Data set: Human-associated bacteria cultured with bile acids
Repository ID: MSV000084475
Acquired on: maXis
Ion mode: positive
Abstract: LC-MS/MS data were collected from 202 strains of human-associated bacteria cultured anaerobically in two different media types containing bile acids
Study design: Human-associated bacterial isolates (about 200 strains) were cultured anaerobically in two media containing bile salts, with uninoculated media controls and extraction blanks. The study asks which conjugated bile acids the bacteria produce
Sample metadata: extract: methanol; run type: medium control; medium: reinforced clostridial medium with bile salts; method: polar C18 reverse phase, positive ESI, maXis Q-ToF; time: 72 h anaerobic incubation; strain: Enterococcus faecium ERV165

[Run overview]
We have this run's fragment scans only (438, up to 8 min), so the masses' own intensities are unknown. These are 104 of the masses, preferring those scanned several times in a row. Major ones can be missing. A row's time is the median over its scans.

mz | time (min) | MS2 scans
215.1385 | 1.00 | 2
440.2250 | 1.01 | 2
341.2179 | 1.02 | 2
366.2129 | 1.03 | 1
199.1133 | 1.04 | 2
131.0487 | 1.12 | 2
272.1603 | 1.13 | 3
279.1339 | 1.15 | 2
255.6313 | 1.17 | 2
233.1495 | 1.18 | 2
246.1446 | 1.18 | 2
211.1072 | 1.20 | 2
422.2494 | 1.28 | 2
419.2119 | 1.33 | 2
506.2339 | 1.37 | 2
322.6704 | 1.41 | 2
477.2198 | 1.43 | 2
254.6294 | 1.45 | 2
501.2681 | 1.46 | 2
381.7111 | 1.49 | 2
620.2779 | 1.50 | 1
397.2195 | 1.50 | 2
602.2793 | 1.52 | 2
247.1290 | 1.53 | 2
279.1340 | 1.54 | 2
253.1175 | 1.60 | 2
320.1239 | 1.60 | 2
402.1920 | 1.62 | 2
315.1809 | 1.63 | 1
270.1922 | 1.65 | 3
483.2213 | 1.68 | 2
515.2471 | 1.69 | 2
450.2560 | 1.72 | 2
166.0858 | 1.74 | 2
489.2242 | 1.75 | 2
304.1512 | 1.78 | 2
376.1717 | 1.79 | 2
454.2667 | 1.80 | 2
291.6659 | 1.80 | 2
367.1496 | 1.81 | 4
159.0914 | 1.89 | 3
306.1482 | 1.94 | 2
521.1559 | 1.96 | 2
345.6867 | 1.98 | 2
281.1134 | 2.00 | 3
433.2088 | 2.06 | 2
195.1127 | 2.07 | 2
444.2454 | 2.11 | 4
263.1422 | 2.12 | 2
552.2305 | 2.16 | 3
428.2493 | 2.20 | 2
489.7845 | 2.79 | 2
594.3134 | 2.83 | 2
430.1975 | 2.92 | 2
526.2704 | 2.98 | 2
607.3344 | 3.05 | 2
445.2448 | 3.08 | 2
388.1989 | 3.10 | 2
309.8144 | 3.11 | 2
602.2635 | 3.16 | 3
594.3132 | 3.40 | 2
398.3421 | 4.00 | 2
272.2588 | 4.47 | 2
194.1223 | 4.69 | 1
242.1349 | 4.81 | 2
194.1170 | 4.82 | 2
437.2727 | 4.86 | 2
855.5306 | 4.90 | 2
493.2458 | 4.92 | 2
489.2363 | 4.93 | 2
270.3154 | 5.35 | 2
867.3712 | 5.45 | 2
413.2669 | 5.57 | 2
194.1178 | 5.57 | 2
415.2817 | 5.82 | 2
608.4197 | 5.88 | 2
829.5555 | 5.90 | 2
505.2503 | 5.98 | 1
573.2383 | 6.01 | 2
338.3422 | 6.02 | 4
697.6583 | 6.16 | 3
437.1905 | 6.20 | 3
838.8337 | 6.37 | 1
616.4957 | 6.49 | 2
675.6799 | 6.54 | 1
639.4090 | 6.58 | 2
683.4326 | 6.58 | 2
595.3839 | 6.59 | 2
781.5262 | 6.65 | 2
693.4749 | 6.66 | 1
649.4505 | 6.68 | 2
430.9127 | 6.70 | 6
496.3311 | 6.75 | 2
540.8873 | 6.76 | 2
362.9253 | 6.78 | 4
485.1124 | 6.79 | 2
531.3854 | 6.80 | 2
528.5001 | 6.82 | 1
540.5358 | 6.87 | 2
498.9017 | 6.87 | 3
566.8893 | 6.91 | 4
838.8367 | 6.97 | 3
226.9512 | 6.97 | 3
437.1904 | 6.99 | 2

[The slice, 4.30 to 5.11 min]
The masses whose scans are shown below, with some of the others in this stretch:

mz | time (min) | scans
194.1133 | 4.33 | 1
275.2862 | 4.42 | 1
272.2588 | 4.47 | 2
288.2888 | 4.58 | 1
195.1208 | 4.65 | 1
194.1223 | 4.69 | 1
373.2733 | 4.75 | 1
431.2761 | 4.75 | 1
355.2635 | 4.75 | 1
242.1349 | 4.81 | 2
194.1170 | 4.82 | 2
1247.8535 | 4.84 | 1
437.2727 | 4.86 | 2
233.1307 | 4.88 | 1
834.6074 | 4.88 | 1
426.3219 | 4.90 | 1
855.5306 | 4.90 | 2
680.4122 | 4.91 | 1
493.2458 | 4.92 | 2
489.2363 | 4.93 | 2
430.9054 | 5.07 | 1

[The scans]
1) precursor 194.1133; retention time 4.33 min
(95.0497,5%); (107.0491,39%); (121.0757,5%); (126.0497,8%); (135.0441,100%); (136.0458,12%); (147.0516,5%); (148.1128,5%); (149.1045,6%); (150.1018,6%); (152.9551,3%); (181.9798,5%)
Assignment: No annotation.

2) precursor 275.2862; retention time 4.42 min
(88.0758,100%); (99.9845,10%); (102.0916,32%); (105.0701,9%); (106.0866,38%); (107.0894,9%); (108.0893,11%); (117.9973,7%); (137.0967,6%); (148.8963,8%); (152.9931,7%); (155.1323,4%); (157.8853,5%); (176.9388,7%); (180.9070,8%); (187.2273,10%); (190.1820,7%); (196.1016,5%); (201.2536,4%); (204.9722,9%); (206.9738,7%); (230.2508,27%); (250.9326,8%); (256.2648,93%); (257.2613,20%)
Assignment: No confident match or formula.

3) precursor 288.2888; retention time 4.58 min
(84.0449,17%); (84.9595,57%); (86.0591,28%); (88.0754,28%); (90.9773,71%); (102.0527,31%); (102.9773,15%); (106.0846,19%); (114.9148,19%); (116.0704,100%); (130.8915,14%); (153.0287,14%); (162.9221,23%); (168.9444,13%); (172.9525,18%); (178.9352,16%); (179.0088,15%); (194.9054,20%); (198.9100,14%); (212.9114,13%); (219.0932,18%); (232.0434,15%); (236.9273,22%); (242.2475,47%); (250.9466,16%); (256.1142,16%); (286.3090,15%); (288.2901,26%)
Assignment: Small ions: 88.0754 C4H10NO+, 86.0591 C4H8NO+, 84.0449 C4H6NO+.

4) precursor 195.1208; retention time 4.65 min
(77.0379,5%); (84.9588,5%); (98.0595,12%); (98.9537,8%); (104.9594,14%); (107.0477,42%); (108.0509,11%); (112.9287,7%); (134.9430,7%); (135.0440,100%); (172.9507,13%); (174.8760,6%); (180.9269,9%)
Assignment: Ion formula C11H16NO2+; adduct and structure open. What was isolated is the M+1 isotope of that ion. (p = 0.93)

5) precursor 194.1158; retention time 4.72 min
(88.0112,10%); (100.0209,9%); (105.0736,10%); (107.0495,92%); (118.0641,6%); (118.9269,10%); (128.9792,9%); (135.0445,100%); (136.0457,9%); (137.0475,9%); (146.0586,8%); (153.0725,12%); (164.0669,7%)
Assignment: Small ions: 118.0641 C8H8N+.

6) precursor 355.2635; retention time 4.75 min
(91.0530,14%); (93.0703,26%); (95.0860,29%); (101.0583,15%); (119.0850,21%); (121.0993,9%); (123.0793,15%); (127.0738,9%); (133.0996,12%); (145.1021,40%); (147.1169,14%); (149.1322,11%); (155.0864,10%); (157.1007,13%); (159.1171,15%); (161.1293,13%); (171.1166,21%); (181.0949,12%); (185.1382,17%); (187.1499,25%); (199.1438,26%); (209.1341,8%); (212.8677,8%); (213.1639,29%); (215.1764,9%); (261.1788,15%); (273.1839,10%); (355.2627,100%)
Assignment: Ion formula C24H35O2+; adduct and structure open.

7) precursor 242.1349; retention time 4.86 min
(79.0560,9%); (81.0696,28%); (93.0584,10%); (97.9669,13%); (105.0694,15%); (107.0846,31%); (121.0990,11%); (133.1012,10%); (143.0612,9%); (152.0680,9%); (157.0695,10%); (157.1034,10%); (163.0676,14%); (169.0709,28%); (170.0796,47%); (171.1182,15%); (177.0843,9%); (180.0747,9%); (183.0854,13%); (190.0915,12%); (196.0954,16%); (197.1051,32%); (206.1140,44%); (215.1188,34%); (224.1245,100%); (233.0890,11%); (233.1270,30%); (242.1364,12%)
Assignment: Losses from the precursor: H2O to 224.1245, 2 H2O to 206.1140.

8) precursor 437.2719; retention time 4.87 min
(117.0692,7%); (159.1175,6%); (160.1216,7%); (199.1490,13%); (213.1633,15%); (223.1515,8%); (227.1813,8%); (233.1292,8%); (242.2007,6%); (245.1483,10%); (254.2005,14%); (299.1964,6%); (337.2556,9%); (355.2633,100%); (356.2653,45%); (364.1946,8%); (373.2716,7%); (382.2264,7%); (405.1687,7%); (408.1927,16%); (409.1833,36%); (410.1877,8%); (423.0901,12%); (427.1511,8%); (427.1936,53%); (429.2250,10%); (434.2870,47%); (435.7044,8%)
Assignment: Ion formula probably C25H41O4S+. A better scan would help confirm this. Much of the strong signal is not assigned to this ion.

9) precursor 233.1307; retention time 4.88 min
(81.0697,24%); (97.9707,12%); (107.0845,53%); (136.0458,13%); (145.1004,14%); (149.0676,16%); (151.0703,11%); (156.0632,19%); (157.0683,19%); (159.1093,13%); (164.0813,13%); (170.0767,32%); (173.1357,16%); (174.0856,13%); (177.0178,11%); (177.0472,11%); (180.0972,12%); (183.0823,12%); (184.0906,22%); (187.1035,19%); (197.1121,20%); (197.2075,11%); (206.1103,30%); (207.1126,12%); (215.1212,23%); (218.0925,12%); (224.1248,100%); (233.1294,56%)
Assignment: Small ions: 145.1004 C11H13+, 107.0845 C8H11+, 81.0697 C6H9+.

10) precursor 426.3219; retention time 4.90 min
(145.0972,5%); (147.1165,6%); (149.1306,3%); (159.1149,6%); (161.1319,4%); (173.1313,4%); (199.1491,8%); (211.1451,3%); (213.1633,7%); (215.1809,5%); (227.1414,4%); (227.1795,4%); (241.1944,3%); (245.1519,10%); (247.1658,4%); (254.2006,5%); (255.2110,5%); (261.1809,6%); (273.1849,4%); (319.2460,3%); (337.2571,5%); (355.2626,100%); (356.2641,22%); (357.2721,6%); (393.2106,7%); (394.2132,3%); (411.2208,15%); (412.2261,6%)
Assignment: [M+NH4]+ of C24H40O5; a weak lead is cholic acid, CC(CCC(=O)O)C1CCC2C3C(O)CC4CC(O)CCC4(C)C3CC(O)C12C or something close to it. (p = 0.69). Likely class: Steroids and steroid derivatives. Another ion of the same compound would help confirm this.
Peak formulas, by exact mass:
355.2626 C24H35O2+
227.1795 C17H23+
213.1633 C16H21+
161.1319 C12H17+
147.1165 C11H15+

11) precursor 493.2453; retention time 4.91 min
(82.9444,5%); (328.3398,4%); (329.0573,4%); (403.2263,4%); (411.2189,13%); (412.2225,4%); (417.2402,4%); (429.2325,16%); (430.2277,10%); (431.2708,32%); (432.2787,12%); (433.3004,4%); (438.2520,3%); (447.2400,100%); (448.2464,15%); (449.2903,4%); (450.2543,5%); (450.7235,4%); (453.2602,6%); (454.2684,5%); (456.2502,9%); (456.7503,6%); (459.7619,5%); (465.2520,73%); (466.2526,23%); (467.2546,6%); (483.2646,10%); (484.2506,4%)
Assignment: Ion formula probably C27H33N4O5+. A better scan would help confirm this.

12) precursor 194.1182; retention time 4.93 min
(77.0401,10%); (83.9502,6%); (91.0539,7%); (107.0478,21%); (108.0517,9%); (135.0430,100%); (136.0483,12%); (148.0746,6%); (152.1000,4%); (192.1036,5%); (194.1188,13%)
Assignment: Ion formula C11H16NO2+; adduct and structure open. A better scan would help confirm this. (p = 0.98).
Peak formulas, by exact mass:
194.1188 C11H16NO2+ precursor
148.0746 C9H10NO+ (C2H6O lost)
135.0430 C8H7O2+ (C3H9N lost)
91.0539 C7H7+

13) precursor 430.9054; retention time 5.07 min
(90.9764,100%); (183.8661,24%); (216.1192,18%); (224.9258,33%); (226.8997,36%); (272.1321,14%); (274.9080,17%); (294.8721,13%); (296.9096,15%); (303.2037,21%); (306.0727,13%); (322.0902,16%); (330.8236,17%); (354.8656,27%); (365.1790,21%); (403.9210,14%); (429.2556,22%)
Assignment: Likely inorganic or metal-containing ion. (p = 0.65)

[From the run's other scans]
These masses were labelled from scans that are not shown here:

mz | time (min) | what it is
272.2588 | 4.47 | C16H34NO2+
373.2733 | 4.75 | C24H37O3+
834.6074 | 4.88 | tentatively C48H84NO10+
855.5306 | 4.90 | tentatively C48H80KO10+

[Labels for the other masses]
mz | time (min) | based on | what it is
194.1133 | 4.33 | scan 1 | not assigned
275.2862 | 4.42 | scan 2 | not assigned
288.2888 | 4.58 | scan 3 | not assigned
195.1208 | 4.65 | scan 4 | perhaps an isotope peak of C11H16NO2+
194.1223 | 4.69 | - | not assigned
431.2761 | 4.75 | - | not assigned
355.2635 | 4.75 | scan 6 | probably C24H35O2+
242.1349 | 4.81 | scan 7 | not assigned
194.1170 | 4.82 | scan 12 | probably C11H16NO2+
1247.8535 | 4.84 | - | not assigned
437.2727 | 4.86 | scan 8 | tentatively C25H41O4S+ (the spectrum may be mixed)
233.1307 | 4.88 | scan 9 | not assigned
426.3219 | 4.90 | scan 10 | tentatively cholic acid or an isomer, C24H40O5 [M+NH4]+
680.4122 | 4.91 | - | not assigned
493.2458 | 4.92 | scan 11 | tentatively C27H33N4O5+
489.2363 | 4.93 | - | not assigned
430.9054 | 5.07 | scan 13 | probably an inorganic or metal-containing ion